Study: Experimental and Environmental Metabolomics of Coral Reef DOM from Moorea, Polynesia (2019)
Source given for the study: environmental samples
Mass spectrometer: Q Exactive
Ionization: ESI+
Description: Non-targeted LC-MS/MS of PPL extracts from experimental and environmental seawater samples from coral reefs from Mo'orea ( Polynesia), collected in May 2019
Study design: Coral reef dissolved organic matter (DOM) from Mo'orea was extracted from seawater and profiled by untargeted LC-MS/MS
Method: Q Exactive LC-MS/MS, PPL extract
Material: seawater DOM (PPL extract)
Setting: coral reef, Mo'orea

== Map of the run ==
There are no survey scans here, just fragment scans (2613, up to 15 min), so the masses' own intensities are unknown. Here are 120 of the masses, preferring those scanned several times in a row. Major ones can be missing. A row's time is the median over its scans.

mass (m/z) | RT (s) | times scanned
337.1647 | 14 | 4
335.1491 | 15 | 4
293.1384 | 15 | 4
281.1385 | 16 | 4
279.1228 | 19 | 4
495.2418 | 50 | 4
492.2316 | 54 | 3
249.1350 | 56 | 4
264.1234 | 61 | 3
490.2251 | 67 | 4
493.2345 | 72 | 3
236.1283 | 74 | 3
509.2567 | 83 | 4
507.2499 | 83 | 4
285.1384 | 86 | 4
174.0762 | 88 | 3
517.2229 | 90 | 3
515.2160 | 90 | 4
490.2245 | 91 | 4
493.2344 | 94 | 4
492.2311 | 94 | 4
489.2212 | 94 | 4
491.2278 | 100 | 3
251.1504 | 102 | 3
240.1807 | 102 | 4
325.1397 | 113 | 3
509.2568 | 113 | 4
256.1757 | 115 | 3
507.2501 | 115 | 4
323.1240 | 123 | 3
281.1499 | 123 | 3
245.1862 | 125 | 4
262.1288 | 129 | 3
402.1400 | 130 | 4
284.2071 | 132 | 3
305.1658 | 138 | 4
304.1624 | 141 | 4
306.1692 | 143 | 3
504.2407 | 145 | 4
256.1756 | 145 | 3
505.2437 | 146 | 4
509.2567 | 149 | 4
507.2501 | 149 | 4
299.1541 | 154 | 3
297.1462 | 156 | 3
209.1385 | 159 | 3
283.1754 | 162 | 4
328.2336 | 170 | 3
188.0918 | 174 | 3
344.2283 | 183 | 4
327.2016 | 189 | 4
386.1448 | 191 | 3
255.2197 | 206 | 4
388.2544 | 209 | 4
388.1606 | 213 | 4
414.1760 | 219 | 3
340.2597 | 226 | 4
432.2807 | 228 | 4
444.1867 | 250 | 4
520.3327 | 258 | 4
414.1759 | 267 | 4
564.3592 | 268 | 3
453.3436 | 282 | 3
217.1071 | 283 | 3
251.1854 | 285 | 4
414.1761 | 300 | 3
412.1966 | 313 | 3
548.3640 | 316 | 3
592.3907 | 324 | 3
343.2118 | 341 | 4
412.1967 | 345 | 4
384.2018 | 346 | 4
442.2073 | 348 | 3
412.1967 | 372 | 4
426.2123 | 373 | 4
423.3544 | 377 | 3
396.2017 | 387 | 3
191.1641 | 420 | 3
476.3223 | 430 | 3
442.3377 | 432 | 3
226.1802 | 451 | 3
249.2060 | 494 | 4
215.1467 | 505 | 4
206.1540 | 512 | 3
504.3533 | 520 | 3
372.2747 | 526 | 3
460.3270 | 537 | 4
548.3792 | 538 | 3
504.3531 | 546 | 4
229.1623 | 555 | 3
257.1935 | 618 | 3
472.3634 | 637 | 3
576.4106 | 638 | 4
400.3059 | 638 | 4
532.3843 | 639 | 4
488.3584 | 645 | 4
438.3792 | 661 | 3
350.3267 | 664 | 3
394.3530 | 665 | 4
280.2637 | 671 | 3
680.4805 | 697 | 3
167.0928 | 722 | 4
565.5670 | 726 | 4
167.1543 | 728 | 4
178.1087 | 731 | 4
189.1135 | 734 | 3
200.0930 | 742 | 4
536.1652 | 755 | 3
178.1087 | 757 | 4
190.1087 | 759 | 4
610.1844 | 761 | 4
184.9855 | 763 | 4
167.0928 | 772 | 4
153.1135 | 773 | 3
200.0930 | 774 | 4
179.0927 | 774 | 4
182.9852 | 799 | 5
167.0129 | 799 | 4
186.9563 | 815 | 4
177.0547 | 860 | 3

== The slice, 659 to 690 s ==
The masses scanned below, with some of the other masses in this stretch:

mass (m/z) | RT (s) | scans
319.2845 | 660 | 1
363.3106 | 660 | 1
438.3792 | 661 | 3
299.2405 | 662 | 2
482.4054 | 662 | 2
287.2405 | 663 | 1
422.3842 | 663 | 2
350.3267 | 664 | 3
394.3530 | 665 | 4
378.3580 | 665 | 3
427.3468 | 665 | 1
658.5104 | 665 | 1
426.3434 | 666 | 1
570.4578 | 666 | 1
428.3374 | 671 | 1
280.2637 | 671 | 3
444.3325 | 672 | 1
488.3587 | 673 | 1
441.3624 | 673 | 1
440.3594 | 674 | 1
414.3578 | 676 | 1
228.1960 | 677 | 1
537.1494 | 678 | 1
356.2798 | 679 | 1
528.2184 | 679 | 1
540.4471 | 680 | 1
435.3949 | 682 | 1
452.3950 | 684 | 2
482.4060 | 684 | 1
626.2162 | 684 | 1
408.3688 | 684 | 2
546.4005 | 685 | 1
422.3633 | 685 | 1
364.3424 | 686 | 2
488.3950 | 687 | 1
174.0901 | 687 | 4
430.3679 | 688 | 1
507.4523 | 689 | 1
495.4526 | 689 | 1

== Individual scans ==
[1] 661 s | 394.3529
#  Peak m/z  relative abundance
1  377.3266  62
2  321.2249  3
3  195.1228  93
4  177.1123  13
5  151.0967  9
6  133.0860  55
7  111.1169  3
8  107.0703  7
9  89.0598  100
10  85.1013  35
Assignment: Ion C21H48NO5+, likely [M+NH4]+ of C21H44O5; structure open. Class: Organooxygen compounds.
Assigned peaks:
- m/z 85.1013 C6H13+
- m/z 107.0703 C4H11O3+
- m/z 151.0967 C6H15O4+
- m/z 195.1228 C8H19O5+
- m/z 377.3266 C21H45O5+ loss of NH3
Structure candidates for C21H44O5 [M+NH4]+, most likely first:
- 2-[2-[2-(2-tridecoxyethoxy)ethoxy]ethoxy]ethanol, CCCCCCCCCCCCCOCCOCCOCCOCCO (0.13)
- 2-[2-[2-(2-tridecan-7-yloxyethoxy)ethoxy]ethoxy]ethanol, CCCCCCC(CCCCCC)OCCOCCOCCOCCO (0.06)
- CCCCCCCCCCCC(C)OCCOCCOCCOCCO (in silico) (0.04)
- other (0.77)

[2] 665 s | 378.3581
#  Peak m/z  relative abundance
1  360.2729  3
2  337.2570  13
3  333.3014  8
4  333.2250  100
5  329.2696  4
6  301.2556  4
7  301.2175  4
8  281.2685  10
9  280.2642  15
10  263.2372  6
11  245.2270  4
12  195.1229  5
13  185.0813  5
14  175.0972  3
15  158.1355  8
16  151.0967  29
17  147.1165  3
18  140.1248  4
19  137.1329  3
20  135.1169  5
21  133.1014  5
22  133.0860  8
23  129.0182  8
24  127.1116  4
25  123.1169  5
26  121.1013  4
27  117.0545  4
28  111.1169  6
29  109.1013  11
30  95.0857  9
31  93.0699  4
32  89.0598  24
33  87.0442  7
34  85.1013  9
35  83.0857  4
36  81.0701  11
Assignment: Ion formula probably C21H48NO4+.

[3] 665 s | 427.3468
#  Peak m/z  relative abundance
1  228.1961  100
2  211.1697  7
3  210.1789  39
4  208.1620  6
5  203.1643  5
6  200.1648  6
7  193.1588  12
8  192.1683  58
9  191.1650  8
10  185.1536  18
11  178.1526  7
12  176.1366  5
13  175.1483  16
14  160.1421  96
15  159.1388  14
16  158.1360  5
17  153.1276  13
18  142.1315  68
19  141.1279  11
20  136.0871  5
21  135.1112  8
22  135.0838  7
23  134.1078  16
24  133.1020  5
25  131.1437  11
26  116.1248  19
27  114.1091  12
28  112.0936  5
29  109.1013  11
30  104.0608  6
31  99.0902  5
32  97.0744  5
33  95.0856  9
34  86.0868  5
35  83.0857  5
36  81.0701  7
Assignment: Low-mass fragments fit 153.1276 C10H17O+, 141.1279 C9H17O+, 136.0871 C7H10N3+, 109.1013 C8H13+, 95.0856 C7H11+, 81.0701 C6H9+. Formula: undetermined. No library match.

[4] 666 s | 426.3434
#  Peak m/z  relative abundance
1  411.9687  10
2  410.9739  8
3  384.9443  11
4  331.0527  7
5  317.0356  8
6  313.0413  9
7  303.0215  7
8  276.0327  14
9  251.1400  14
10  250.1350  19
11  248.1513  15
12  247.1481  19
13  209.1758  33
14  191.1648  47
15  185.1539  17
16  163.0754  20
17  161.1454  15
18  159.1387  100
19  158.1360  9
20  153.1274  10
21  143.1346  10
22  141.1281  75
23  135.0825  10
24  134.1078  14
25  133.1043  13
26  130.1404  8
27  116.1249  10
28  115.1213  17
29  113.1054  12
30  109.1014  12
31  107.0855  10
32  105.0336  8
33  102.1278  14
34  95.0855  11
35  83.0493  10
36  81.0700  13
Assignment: Low-mass fragments fit 153.1274 C10H17O+, 109.1014 C8H13+, 107.0855 C8H11+, 102.1278 C6H16N+, 95.0855 C7H11+, 83.0493 C5H7O+, 81.0700 C6H9+. Formula: undetermined. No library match.

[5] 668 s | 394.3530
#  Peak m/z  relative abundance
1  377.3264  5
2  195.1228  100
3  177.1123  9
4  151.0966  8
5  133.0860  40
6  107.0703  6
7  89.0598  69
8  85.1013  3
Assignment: Ion C21H48NO5+, likely [M+NH4]+ of C21H44O5; structure open. Class: Organooxygen compounds.
Assigned peaks:
- m/z 107.0703 C4H11O3+
- m/z 151.0966 C6H15O4+
- m/z 195.1228 C8H19O5+
- m/z 377.3264 C21H45O5+ loss of NH3
Structure candidates for C21H44O5 [M+NH4]+, most likely first:
- 2-[2-[2-(2-tridecoxyethoxy)ethoxy]ethoxy]ethanol, CCCCCCCCCCCCCOCCOCCOCCOCCO (0.13)
- 2-[2-[2-(2-tridecan-7-yloxyethoxy)ethoxy]ethoxy]ethanol, CCCCCCC(CCCCCC)OCCOCCOCCOCCO (0.06)
- CCCCCCCCCCCC(C)OCCOCCOCCOCCO (in silico) (0.04)
- other (0.77)

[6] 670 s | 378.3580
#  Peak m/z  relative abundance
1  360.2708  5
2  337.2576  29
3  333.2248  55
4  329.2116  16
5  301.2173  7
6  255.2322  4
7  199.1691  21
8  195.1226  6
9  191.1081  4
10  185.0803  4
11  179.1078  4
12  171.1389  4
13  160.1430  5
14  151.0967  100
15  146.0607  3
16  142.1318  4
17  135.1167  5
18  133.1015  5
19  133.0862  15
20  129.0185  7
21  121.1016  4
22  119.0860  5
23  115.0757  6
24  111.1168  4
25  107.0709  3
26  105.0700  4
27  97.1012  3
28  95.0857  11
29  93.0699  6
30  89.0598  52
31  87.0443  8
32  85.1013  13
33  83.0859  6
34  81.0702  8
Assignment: [M+NH4]+ of C21H44O4; a weak lead is 2-[2-(2-pentadecoxyethoxy)ethoxy]ethanol, CCCCCCCCCCCCCCCOCCOCCOCCO or something close to it.
Assigned peaks:
- m/z 81.0702 C6H9+
- m/z 83.0859 C6H11+
- m/z 85.1013 C6H13+
- m/z 87.0443 C4H7O2+
- m/z 93.0699 C7H9+
- m/z 95.0857 C7H11+
- m/z 105.0700 C8H9+
- m/z 111.1168 C8H15+
- m/z 115.0757 C6H11O2+
- m/z 119.0860 C9H11+
- m/z 121.1016 C9H13+
- m/z 133.1015 C10H13+
- m/z 135.1167 C10H15+
- m/z 151.0967 C6H15O4+
- m/z 199.1691 C12H23O2+

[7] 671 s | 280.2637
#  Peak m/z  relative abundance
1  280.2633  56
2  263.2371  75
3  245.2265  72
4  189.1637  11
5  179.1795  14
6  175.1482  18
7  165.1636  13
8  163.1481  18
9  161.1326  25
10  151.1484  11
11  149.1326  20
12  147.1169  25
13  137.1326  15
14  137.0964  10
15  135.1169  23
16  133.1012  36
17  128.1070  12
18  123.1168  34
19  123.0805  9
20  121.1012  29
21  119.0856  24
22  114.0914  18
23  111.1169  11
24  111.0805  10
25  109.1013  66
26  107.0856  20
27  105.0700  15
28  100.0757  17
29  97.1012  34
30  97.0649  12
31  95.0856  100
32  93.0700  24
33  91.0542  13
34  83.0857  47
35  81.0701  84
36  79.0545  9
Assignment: Ion formula C18H34NO+; adduct and structure open. Class: Fatty Acyls.
Assigned peaks:
- m/z 79.0545 C6H7+
- m/z 81.0701 C6H9+
- m/z 83.0857 C6H11+
- m/z 91.0542 C7H7+
- m/z 93.0700 C7H9+
- m/z 95.0856 C7H11+
- m/z 97.0649 C6H9O+
- m/z 97.1012 C7H13+
- m/z 100.0757 C5H10NO+
- m/z 105.0700 C8H9+
- m/z 107.0856 C8H11+
- m/z 109.1013 C8H13+
- m/z 111.0805 C7H11O+
- m/z 111.1169 C8H15+
- m/z 114.0914 C6H12NO+
- m/z 119.0856 C9H11+
- m/z 121.1012 C9H13+
- m/z 123.0805 C8H11O+
- m/z 123.1168 C9H15+
- m/z 128.1070 C7H14NO+
- m/z 133.1012 C10H13+
- m/z 135.1169 C10H15+
- m/z 137.0964 C9H13O+
- m/z 137.1326 C10H17+
- m/z 147.1169 C11H15+
- m/z 149.1326 C11H17+
- m/z 151.1484 C11H19+
- m/z 163.1481 C12H19+
- m/z 165.1636 C12H21+
- m/z 179.1795 C13H23+
- m/z 245.2265 C18H29+ loss of H2O + NH3
- m/z 263.2371 C18H31O+ loss of NH3
- m/z 280.2633 C18H34NO+ precursor

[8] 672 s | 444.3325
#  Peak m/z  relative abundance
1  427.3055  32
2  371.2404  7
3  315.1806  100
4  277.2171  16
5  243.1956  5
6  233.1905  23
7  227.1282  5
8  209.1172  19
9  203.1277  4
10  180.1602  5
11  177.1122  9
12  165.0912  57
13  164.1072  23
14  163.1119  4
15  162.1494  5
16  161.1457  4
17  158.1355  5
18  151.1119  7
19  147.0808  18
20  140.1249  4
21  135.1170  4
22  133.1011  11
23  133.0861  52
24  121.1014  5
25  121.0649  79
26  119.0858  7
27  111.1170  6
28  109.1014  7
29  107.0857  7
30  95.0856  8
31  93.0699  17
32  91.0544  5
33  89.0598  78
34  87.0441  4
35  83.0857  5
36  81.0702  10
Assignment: Ion formula C24H46NO6+; adduct and structure open. Class: Benzene and substituted derivatives.
Assigned peaks:
- m/z 81.0702 C6H9+
- m/z 83.0857 C6H11+
- m/z 87.0441 C4H7O2+
- m/z 91.0544 C7H7+
- m/z 93.0699 C7H9+
- m/z 95.0856 C7H11+
- m/z 107.0857 C8H11+
- m/z 109.1014 C8H13+
- m/z 111.1170 C8H15+
- m/z 119.0858 C9H11+
- m/z 121.0649 C8H9O+
- m/z 121.1014 C9H13+
- m/z 133.1011 C10H13+
- m/z 135.1170 C10H15+
- m/z 147.0808 C10H11O+
- m/z 151.1119 C10H15O+
- m/z 162.1494 C8H20NO2+
- m/z 163.1119 C11H15O+
- m/z 164.1072 C10H14NO+
- m/z 165.0912 C10H13O2+
- m/z 203.1277 C10H19O4+
- m/z 209.1172 C12H17O3+
- m/z 227.1282 C12H19O4+
- m/z 233.1905 C16H25O+
- m/z 243.1956 C14H27O3+
- m/z 315.1806 C16H27O6+
- m/z 427.3055 C24H43O6+ loss of NH3

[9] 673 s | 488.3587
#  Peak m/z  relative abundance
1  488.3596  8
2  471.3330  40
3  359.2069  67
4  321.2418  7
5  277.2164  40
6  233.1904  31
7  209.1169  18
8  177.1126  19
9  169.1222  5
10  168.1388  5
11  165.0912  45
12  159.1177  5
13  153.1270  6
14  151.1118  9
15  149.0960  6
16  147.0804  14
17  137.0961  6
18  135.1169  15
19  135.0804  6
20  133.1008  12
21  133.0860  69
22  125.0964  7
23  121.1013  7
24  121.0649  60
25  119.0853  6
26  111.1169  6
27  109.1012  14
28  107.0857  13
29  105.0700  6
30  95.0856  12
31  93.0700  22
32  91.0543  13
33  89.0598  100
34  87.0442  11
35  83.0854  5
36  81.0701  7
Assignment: Ion formula C26H50NO7+; adduct and structure open.
Assigned peaks:
- m/z 81.0701 C6H9+
- m/z 83.0854 C6H11+
- m/z 87.0442 C4H7O2+
- m/z 91.0543 C7H7+
- m/z 93.0700 C7H9+
- m/z 95.0856 C7H11+
- m/z 105.0700 C8H9+
- m/z 107.0857 C8H11+
- m/z 109.1012 C8H13+
- m/z 111.1169 C8H15+
- m/z 119.0853 C9H11+
- m/z 121.0649 C8H9O+
- m/z 121.1013 C9H13+
- m/z 125.0964 C8H13O+
- m/z 133.1008 C10H13+
- m/z 135.0804 C9H11O+
- m/z 135.1169 C10H15+
- m/z 137.0961 C9H13O+
- m/z 147.0804 C10H11O+
- m/z 149.0960 C10H13O+
- m/z 151.1118 C10H15O+
- m/z 153.1270 C10H17O+
- m/z 159.1177 C12H15+
- m/z 165.0912 C10H13O2+
- m/z 168.1388 C10H18NO+
- m/z 169.1222 C10H17O2+
- m/z 209.1169 C12H17O3+
- m/z 233.1904 C16H25O+
- m/z 359.2069 C18H31O7+
- m/z 471.3330 C26H47O7+ loss of NH3
- m/z 488.3596 C26H50NO7+ precursor

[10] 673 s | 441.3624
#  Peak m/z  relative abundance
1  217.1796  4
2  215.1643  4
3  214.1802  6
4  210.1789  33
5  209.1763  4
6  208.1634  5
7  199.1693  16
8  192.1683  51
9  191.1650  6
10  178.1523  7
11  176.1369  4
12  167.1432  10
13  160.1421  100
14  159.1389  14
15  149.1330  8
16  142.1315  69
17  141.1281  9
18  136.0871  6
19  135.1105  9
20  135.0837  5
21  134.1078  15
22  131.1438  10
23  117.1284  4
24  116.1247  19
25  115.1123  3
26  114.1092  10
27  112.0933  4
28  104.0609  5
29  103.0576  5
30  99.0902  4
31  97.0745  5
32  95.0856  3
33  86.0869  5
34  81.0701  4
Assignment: Low-mass fragments fit 167.1432 C11H19O+, 149.1330 C11H17+, 136.0871 C7H10N3+. Formula: undetermined. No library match.

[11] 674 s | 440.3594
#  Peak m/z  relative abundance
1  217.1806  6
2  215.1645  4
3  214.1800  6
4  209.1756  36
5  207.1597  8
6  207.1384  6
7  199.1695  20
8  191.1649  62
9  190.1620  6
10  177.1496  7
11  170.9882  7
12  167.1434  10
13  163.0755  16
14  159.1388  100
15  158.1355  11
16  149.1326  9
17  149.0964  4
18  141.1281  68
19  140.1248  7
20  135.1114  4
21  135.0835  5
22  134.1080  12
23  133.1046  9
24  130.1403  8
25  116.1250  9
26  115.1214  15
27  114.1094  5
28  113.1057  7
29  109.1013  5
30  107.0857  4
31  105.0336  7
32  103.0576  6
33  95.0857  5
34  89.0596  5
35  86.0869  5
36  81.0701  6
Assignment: Low-mass fragments fit 167.1434 C11H19O+, 149.1326 C11H17+, 109.1013 C8H13+, 89.0596 C4H9O2+, 81.0701 C6H9+. Formula: undetermined. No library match.

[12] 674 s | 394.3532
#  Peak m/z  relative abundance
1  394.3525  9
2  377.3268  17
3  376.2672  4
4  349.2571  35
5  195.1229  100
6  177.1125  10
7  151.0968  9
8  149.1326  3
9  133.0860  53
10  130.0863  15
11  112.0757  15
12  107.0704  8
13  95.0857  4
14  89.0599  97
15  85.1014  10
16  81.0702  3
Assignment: Ion C21H48NO5+, likely [M+NH4]+ of C21H44O5; structure open.
Assigned peaks:
- m/z 85.1014 C6H13+
- m/z 107.0704 C4H11O3+
- m/z 151.0968 C6H15O4+
- m/z 195.1229 C8H19O5+
- m/z 377.3268 C21H45O5+ loss of NH3
- m/z 394.3525 C21H48NO5+ precursor
Structure candidates for C21H44O5 [M+NH4]+, most likely first:
- 2-[2-[2-(2-tridecoxyethoxy)ethoxy]ethoxy]ethanol, CCCCCCCCCCCCCOCCOCCOCCOCCO (0.13)
- 2-[2-[2-(2-tridecan-7-yloxyethoxy)ethoxy]ethoxy]ethanol, CCCCCCC(CCCCCC)OCCOCCOCCOCCO (0.06)
- CCCCCCCCCCCC(C)OCCOCCOCCOCCO (in silico) (0.04)
- other (0.77)

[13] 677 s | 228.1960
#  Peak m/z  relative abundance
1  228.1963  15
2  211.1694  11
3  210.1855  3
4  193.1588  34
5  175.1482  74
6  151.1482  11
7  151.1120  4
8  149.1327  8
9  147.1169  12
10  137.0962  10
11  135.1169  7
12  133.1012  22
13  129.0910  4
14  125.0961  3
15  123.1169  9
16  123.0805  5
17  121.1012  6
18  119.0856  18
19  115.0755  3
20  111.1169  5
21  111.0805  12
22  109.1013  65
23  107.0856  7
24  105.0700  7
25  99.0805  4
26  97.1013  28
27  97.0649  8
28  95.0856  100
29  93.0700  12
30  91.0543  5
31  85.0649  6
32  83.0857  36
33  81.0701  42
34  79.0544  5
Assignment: Ion formula C13H26NO2+; adduct and structure open. Class: Fatty Acyls.
Assigned peaks:
- m/z 79.0544 C6H7+
- m/z 81.0701 C6H9+
- m/z 83.0857 C6H11+
- m/z 85.0649 C5H9O+
- m/z 91.0543 C7H7+
- m/z 93.0700 C7H9+
- m/z 95.0856 C7H11+
- m/z 97.0649 C6H9O+
- m/z 97.1013 C7H13+
- m/z 105.0700 C8H9+
- m/z 107.0856 C8H11+
- m/z 109.1013 C8H13+
- m/z 111.0805 C7H11O+
- m/z 111.1169 C8H15+
- m/z 119.0856 C9H11+
- m/z 121.1012 C9H13+
- m/z 123.0805 C8H11O+
- m/z 123.1169 C9H15+
- m/z 129.0910 C7H13O2+ loss of C6H13N
- m/z 133.1012 C10H13+
- m/z 135.1169 C10H15+
- m/z 147.1169 C11H15+
- m/z 149.1327 C11H17+
- m/z 151.1482 C11H19+ loss of C2H7NO2
- m/z 175.1482 C13H19+ loss of 2 H2O + NH3
- m/z 193.1588 C13H21O+ loss of H2O + NH3
- m/z 211.1694 C13H23O2+ loss of NH3
- m/z 228.1963 C13H26NO2+ precursor

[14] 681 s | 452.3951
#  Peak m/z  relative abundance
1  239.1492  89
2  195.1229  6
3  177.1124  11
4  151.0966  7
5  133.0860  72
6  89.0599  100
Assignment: [M+NH4]+ of C24H50O6; probably CCCCCCCCCCCCCCOCCOCCOCCOCCOCCO or a near isomer.
Assigned peaks:
- m/z 151.0966 C6H15O4+
- m/z 195.1229 C8H19O5+
- m/z 239.1492 C10H23O6+

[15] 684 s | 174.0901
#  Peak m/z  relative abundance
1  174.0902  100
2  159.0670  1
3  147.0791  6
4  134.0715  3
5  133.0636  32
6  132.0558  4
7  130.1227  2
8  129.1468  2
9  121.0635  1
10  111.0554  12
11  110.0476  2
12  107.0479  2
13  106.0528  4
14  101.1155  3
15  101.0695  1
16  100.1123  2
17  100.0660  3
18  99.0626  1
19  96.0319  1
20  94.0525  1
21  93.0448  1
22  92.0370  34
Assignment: Precursor loses HCN to 147.0791. Low-mass fragments fit 134.0715 C7H8N3+, 132.0558 C7H6N3+. Formula: undetermined. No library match.

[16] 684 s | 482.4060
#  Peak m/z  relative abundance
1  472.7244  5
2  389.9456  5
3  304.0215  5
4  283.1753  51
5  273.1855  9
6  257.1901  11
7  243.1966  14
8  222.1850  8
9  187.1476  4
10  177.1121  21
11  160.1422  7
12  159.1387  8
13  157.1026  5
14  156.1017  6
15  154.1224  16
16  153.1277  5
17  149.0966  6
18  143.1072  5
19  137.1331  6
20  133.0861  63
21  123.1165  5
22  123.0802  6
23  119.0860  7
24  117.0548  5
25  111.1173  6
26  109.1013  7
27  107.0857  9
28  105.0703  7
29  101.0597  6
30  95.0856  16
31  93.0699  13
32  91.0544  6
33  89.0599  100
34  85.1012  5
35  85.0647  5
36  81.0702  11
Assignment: Ion C25H56NO7+, likely [M+NH4]+ of C25H52O7; structure open. A better scan would help confirm this.
Assigned peaks:
- m/z 81.0702 C6H9+
- m/z 85.0647 C5H9O+
- m/z 85.1012 C6H13+
- m/z 91.0544 C7H7+
- m/z 93.0699 C7H9+
- m/z 95.0856 C7H11+
- m/z 101.0597 C5H9O2+
- m/z 105.0703 C8H9+
- m/z 107.0857 C8H11+
- m/z 109.1013 C8H13+
- m/z 111.1173 C8H15+
- m/z 117.0548 C5H9O3+
- m/z 119.0860 C9H11+
- m/z 123.0802 C8H11O+
- m/z 123.1165 C9H15+
- m/z 137.1331 C10H17+
- m/z 143.1072 C8H15O2+
- m/z 149.0966 C10H13O+
- m/z 153.1277 C10H17O+
- m/z 154.1224 C9H16NO+
- m/z 156.1017 C8H14NO2+
- m/z 159.1387 C9H19O2+
- m/z 187.1476 C14H19+
- m/z 222.1850 C14H24NO+
- m/z 243.1966 C14H27O3+
- m/z 257.1901 C18H25O+
- m/z 283.1753 C12H27O7+
Structure candidates for C25H52O7 [M+NH4]+, most likely first:
- CCCCCCCCCCCCCOCCOCCOCCOCCOCCOCCO (0.19)
- CCCCCCCCCCCC(C)OCCOCCOCCOCCOCCOCCO (in silico) (0.05)
- other (0.76)

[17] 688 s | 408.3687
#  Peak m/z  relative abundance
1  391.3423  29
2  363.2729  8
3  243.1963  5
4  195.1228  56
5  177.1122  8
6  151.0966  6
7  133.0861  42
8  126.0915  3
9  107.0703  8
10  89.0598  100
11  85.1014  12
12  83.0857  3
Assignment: [M+NH4]+ of C22H46O5; a weak lead is 2-[2-[2-(2-tetradecoxyethoxy)ethoxy]ethoxy]ethanol, CCCCCCCCCCCCCCOCCOCCOCCOCCO or something close to it. Class: Organooxygen compounds.
Assigned peaks:
- m/z 85.1014 C6H13+
- m/z 107.0703 C4H11O3+
- m/z 151.0966 C6H15O4+
- m/z 195.1228 C8H19O5+
- m/z 391.3423 C22H47O5+ loss of NH3

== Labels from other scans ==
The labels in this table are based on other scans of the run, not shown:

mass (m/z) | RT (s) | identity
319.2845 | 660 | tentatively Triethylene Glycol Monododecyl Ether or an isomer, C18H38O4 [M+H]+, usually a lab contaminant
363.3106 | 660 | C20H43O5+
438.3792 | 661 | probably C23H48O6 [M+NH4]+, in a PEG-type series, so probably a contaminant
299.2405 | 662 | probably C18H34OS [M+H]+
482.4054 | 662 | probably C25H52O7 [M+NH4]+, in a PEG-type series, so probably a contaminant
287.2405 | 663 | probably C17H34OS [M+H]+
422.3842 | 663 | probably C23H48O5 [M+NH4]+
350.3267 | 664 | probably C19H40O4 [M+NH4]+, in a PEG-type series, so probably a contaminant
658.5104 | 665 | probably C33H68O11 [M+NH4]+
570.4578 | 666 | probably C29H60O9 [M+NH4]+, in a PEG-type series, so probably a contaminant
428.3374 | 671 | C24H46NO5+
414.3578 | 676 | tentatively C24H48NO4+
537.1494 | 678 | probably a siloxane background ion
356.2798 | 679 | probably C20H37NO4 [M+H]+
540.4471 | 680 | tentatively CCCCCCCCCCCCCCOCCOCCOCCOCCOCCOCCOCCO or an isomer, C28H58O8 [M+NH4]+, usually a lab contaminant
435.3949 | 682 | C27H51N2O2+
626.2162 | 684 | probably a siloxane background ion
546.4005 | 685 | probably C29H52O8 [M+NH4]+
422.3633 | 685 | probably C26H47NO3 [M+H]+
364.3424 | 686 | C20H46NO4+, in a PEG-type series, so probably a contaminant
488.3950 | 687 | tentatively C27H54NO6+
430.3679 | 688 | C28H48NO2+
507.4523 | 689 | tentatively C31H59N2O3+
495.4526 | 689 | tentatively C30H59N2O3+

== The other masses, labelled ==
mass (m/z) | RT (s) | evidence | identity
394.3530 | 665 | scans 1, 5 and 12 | probably C21H44O5 [M+NH4]+, in a PEG-type series, so probably a contaminant
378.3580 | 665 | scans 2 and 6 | tentatively 2-[2-(2-pentadecoxyethoxy)ethoxy]ethanol or an isomer, C21H44O4 [M+NH4]+, usually a lab contaminant
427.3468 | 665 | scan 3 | unlabelled
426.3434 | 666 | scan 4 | unlabelled
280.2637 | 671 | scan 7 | C18H34NO+
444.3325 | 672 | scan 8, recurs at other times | C24H46NO6+ (perhaps background, or a peak's tail)
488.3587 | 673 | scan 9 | C26H50NO7+
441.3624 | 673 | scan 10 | unlabelled
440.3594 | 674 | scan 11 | unlabelled
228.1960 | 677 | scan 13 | C13H26NO2+
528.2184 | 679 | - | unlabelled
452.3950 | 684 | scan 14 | likely CCCCCCCCCCCCCCOCCOCCOCCOCCOCCO or an isomer, C24H50O6 [M+NH4]+, usually a lab contaminant
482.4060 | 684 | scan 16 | probably C25H52O7 [M+NH4]+, in a PEG-type series, so probably a contaminant
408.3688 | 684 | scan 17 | tentatively 2-[2-[2-(2-tetradecoxyethoxy)ethoxy]ethoxy]ethanol or an isomer, C22H46O5 [M+NH4]+, usually a lab contaminant
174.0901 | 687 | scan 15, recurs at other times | unlabelled (perhaps background, or a peak's tail)